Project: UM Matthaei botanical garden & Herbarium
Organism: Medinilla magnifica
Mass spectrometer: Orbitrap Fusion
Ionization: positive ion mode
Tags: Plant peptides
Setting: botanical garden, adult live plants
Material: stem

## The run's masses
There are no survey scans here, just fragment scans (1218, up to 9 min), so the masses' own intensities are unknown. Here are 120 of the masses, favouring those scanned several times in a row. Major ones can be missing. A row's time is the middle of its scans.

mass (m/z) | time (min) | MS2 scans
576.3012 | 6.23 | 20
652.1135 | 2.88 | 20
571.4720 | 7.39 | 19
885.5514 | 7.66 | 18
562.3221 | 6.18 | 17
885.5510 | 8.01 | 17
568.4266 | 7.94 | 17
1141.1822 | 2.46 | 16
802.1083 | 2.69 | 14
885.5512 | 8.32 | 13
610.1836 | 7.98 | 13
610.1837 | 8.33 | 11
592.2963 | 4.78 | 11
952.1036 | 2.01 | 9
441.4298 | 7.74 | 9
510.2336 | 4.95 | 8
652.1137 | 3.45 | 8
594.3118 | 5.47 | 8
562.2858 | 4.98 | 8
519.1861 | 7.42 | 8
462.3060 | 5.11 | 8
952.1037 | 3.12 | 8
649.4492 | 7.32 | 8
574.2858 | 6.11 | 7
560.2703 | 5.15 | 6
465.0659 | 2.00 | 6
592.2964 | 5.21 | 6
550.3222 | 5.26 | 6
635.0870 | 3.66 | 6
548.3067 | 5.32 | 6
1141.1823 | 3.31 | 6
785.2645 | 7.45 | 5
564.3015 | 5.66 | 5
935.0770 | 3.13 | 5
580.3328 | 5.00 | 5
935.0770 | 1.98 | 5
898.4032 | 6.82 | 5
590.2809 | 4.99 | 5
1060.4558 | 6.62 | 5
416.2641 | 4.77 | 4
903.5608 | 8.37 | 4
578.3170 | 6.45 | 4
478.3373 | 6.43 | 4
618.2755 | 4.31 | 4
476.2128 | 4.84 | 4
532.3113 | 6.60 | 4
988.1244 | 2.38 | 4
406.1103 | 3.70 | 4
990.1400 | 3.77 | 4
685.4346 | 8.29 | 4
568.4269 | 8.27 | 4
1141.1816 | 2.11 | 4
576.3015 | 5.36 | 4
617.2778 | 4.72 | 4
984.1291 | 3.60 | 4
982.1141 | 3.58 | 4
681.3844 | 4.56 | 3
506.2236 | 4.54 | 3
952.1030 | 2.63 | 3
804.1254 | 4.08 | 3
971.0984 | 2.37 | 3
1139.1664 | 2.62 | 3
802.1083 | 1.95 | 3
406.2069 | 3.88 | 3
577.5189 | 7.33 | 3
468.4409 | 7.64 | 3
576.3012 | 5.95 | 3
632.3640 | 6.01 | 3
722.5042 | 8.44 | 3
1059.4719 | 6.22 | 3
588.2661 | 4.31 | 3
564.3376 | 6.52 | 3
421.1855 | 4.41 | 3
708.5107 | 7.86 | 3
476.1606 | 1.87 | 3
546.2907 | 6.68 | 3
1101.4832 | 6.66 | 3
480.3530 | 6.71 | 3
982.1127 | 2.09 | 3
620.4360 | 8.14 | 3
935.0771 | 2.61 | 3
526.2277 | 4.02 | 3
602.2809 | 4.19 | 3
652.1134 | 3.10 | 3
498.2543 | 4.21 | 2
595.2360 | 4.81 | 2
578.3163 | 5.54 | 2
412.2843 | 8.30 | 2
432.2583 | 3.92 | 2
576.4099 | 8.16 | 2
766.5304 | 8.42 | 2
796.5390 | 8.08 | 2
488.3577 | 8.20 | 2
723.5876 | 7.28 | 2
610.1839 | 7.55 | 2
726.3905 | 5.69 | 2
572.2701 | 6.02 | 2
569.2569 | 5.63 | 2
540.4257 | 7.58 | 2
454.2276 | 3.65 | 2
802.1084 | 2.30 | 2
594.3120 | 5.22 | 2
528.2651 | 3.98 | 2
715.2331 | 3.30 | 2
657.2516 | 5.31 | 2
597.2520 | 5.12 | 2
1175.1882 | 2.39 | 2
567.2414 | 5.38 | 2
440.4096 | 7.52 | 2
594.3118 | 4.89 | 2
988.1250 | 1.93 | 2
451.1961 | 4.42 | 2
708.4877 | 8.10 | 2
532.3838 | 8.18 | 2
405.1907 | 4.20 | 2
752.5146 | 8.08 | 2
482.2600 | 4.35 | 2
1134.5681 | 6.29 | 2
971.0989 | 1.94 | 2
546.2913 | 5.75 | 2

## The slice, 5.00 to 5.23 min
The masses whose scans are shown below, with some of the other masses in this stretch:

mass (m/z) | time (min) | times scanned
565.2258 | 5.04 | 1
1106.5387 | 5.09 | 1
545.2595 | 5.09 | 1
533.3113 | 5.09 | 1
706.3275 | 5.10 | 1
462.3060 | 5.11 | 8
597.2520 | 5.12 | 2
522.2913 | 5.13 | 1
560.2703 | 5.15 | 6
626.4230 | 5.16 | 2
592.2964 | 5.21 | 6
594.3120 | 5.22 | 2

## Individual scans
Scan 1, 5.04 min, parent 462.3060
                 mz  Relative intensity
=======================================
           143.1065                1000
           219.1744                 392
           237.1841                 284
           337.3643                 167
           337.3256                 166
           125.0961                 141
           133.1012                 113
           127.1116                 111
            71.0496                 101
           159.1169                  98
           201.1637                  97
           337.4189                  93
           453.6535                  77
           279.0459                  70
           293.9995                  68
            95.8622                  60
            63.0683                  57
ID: Ion C23H44NO8+, likely [M+NH4]+ of C23H40O8; structure open. This scan alone may not settle the call. Confidence 0.76.
Peaks: 71.0496: C4H7O+; 125.0961: C8H13O+; 127.1116: C8H15O+; 133.1012: C10H13+; 143.1065: C8H15O2+; 159.1169: C12H15+; 201.1637: C15H21+; 219.1744: C15H23O+; 237.1841: C15H25O2+

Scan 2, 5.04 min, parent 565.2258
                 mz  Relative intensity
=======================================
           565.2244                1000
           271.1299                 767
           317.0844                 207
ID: The ion is C26H38NaO12+. Confidence 0.94.
Peaks: 271.1299: C15H20NaO3+; 317.0844: C11H18NaO9+; 565.2244: C26H38NaO12+ precursor

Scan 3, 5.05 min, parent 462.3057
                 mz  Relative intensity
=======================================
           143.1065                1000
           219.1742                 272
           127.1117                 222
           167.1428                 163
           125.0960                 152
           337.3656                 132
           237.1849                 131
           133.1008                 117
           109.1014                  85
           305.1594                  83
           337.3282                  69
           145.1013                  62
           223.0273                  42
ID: Ion C23H44NO8+, likely [M+NH4]+ of C23H40O8; structure open. This scan alone may not settle the call. Confidence 0.76.
Peaks: 109.1014: C8H13+; 125.0960: C8H13O+; 127.1117: C8H15O+; 133.1008: C10H13+; 143.1065: C8H15O2+; 145.1013: C11H13+; 167.1428: C11H19O+; 219.1742: C15H23O+; 237.1849: C15H25O2+; 305.1594: C14H25O7+

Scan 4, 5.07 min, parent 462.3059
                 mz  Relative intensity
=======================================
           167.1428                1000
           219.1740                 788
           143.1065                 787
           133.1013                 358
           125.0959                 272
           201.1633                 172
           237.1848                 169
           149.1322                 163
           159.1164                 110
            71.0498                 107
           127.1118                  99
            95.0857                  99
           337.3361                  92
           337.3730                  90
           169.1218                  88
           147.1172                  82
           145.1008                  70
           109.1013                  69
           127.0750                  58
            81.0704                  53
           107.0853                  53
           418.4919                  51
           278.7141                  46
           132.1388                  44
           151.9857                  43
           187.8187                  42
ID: Ion C23H44NO8+, likely [M+NH4]+ of C23H40O8; structure open. Confidence 0.80.
Peaks: 71.0498: C4H7O+; 81.0704: C6H9+; 95.0857: C7H11+; 107.0853: C8H11+; 109.1013: C8H13+; 125.0959: C8H13O+; 127.0750: C7H11O2+; 127.1118: C8H15O+; 133.1013: C10H13+; 143.1065: C8H15O2+; 145.1008: C11H13+; 147.1172: C11H15+; 149.1322: C11H17+; 159.1164: C12H15+; 167.1428: C11H19O+; 169.1218: C10H17O2+; 201.1633: C15H21+; 219.1740: C15H23O+; 237.1848: C15H25O2+

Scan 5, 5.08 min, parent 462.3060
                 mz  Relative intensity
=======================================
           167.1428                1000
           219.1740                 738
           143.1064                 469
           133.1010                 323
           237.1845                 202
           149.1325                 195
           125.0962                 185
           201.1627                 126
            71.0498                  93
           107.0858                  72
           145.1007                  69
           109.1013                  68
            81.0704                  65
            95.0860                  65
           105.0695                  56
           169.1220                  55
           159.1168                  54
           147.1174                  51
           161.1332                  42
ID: Ion C23H44NO8+, likely [M+NH4]+ of C23H40O8; structure open. Confidence 0.81.
Peaks: 71.0498: C4H7O+; 81.0704: C6H9+; 95.0860: C7H11+; 105.0695: C8H9+; 107.0858: C8H11+; 109.1013: C8H13+; 125.0962: C8H13O+; 133.1010: C10H13+; 143.1064: C8H15O2+; 145.1007: C11H13+; 147.1174: C11H15+; 149.1325: C11H17+; 159.1168: C12H15+; 161.1332: C12H17+; 167.1428: C11H19O+; 169.1220: C10H17O2+; 219.1740: C15H23O+; 237.1845: C15H25O2+

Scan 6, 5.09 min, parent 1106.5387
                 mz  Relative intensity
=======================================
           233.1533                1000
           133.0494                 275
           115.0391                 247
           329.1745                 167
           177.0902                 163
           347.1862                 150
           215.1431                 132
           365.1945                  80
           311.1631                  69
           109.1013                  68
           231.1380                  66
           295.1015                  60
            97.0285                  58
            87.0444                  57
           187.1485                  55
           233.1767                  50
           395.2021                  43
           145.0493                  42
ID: Best ion formula, uncertain: C52H84NO24+. Confidence 0.62.
Peaks: 87.0444: C4H7O2+; 97.0285: C5H5O2+; 109.1013: C8H13+; 115.0391: C5H7O3+; 133.0494: C5H9O4+; 145.0493: C6H9O4+; 187.1485: C14H19+; 215.1431: C15H19O+; 231.1380: C15H19O2+; 233.1533: C15H21O2+; 295.1015: C11H19O9+; 311.1631: C20H23O3+; 329.1745: C20H25O4+; 347.1862: C20H27O5+; 365.1945: C20H29O6+; 395.2021: C28H27O2+

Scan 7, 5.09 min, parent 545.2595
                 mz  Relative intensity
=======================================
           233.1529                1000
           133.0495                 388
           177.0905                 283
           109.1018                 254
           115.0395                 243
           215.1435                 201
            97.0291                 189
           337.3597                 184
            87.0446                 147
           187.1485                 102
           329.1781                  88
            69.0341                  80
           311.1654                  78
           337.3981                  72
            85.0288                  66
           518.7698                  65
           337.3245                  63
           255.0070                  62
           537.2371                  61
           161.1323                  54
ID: Ion C26H41O12+, likely [M+H]+ of C26H40O12; structure open. Confidence 0.95.
Peaks: 69.0341: C4H5O+; 85.0288: C4H5O2+; 87.0446: C4H7O2+; 97.0291: C5H5O2+; 109.1018: C8H13+; 115.0395: C5H7O3+; 133.0495: C5H9O4+; 161.1323: C12H17+; 177.0905: C11H13O2+; 187.1485: C14H19+; 215.1435: C15H19O+; 233.1529: C15H21O2+
Structure candidates for C26H40O12 [M+H]+, most likely first: CC1=CCCC(COC2OC(COC3OCC(O)(CO)C3O)C(O)C(O)C2O)=CC2OC(=O)C(C)C2CC1 (10%); CC1=CC(=O)C=C(CO)C12CCC(C(C)(C)OC1OC(COC3OCC(O)(CO)C3O)C(O)C(O)C1O)C2 (6%); something else (84%)

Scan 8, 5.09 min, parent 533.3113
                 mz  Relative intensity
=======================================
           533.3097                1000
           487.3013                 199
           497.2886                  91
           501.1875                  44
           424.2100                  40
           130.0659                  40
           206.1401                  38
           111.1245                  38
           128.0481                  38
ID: Best ion formula, uncertain: C30H45O8+.

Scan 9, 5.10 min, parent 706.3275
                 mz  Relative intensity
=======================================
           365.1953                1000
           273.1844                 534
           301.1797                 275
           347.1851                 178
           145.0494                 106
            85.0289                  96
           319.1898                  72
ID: Ion C32H52NO16+, likely [M+NH4]+ of C32H48O16; structure open. Confidence 0.73.
Peaks: 85.0289: C4H5O2+; 145.0494: C6H9O4+; 273.1844: C18H25O2+; 301.1797: C19H25O3+; 319.1898: C19H27O4+; 347.1851: C20H27O5+; 365.1953: C20H29O6+

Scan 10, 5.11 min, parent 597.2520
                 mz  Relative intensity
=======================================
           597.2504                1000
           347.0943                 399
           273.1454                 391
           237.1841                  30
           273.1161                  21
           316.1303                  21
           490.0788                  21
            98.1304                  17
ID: Best ion formula, uncertain: C27H42NaO13+. Confidence 0.85.
Peaks: 237.1841: C15H25O2+; 273.1454: C15H22NaO3+; 347.0943: C12H20NaO10+; 597.2504: C27H42NaO13+ precursor

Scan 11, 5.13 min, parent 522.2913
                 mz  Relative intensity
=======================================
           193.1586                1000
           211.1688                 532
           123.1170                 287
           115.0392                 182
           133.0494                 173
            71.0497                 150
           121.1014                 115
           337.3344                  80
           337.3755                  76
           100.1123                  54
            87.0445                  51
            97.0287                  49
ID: Ion C24H44NO11+, likely [M+NH4]+ of C24H40O11; structure open. Confidence 0.94.
Peaks: 71.0497: C4H7O+; 87.0445: C4H7O2+; 97.0287: C5H5O2+; 115.0392: C5H7O3+; 121.1014: C9H13+; 123.1170: C9H15+; 133.0494: C5H9O4+; 193.1586: C13H21O+; 211.1688: C13H23O2+

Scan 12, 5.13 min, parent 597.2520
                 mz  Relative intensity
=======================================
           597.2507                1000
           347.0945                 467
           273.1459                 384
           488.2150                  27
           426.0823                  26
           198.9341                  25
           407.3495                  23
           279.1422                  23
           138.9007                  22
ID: The ion is C27H42NaO13+. Confidence 0.91.
Peaks: 273.1459: C15H22NaO3+; 347.0945: C12H20NaO10+; 597.2507: C27H42NaO13+ precursor

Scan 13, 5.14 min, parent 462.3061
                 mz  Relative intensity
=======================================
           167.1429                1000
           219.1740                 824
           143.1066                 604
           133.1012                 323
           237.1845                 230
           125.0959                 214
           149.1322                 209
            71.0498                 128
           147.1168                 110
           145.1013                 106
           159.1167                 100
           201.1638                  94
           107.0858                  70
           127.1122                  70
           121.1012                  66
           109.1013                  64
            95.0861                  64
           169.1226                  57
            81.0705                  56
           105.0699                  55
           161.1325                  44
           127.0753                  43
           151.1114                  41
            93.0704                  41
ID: Ion C23H44NO8+, likely [M+NH4]+ of C23H40O8; structure open. Confidence 0.81.
Peaks: 71.0498: C4H7O+; 81.0705: C6H9+; 93.0704: C7H9+; 95.0861: C7H11+; 105.0699: C8H9+; 107.0858: C8H11+; 109.1013: C8H13+; 121.1012: C9H13+; 125.0959: C8H13O+; 127.0753: C7H11O2+; 127.1122: C8H15O+; 133.1012: C10H13+; 143.1066: C8H15O2+; 145.1013: C11H13+; 147.1168: C11H15+; 149.1322: C11H17+; 151.1114: C10H15O+; 159.1167: C12H15+; 161.1325: C12H17+; 167.1429: C11H19O+; 169.1226: C10H17O2+; 201.1638: C15H21+; 219.1740: C15H23O+; 237.1845: C15H25O2+

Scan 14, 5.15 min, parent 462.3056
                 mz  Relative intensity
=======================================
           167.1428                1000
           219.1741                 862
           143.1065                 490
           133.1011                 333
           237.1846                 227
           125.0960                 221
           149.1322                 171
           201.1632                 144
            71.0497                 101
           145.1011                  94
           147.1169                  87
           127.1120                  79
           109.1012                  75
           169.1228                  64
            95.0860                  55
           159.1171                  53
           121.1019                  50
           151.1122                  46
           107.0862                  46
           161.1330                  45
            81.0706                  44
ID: Ion C23H44NO8+, likely [M+NH4]+ of C23H40O8; structure open. Confidence 0.81.
Peaks: 71.0497: C4H7O+; 81.0706: C6H9+; 95.0860: C7H11+; 107.0862: C8H11+; 109.1012: C8H13+; 121.1019: C9H13+; 125.0960: C8H13O+; 127.1120: C8H15O+; 133.1011: C10H13+; 143.1065: C8H15O2+; 145.1011: C11H13+; 147.1169: C11H15+; 149.1322: C11H17+; 151.1122: C10H15O+; 159.1171: C12H15+; 161.1330: C12H17+; 167.1428: C11H19O+; 169.1228: C10H17O2+; 201.1632: C15H21+; 219.1741: C15H23O+; 237.1846: C15H25O2+

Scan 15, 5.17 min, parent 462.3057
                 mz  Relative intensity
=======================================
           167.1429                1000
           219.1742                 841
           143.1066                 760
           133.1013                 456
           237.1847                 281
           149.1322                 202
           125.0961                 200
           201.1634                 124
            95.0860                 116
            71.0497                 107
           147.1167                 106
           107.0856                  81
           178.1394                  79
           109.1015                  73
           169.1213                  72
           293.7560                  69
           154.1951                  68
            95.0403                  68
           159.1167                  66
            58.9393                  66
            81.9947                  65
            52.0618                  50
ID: Ion C23H44NO8+, likely [M+NH4]+ of C23H40O8; structure open. Confidence 0.80.
Peaks: 71.0497: C4H7O+; 95.0860: C7H11+; 107.0856: C8H11+; 109.1015: C8H13+; 125.0961: C8H13O+; 133.1013: C10H13+; 143.1066: C8H15O2+; 147.1167: C11H15+; 149.1322: C11H17+; 159.1167: C12H15+; 167.1429: C11H19O+; 201.1634: C15H21+; 219.1742: C15H23O+; 237.1847: C15H25O2+

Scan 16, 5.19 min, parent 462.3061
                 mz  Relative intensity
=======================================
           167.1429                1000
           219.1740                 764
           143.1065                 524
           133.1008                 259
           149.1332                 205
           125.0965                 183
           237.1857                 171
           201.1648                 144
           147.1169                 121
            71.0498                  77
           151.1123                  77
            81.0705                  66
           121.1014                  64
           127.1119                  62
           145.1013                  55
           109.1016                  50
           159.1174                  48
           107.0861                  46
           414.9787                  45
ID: Ion C23H44NO8+, likely [M+NH4]+ of C23H40O8; structure open. Confidence 0.81.
Peaks: 71.0498: C4H7O+; 81.0705: C6H9+; 107.0861: C8H11+; 109.1016: C8H13+; 121.1014: C9H13+; 125.0965: C8H13O+; 127.1119: C8H15O+; 133.1008: C10H13+; 143.1065: C8H15O2+; 145.1013: C11H13+; 147.1169: C11H15+; 149.1332: C11H17+; 151.1123: C10H15O+; 159.1174: C12H15+; 167.1429: C11H19O+; 201.1648: C15H21+; 219.1740: C15H23O+; 237.1857: C15H25O2+

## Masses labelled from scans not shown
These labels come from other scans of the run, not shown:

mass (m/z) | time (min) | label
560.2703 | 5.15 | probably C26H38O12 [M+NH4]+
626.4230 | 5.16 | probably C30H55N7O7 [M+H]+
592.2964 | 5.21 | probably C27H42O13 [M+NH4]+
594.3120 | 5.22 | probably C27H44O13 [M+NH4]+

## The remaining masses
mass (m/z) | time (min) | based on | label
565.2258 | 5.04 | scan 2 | C26H38NaO12+
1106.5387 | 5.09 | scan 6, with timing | probably [2M+NH4]+ of the molecule that gives 545.2595 (C26H40O12)
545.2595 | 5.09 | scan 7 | probably C26H40O12 [M+H]+
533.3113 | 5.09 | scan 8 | tentatively C30H45O8+
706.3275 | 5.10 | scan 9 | probably C32H48O16 [M+NH4]+
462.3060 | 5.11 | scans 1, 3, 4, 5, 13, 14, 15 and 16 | probably C23H40O8 [M+NH4]+
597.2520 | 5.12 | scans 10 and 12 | tentatively C27H42NaO13+
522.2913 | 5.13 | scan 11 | probably C24H40O11 [M+NH4]+

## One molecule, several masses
- At 5.09 min, 2 masses probably come from one molecule, C26H40O12: 545.2595 [M+H]+ and 1106.5387 [2M+NH4]+.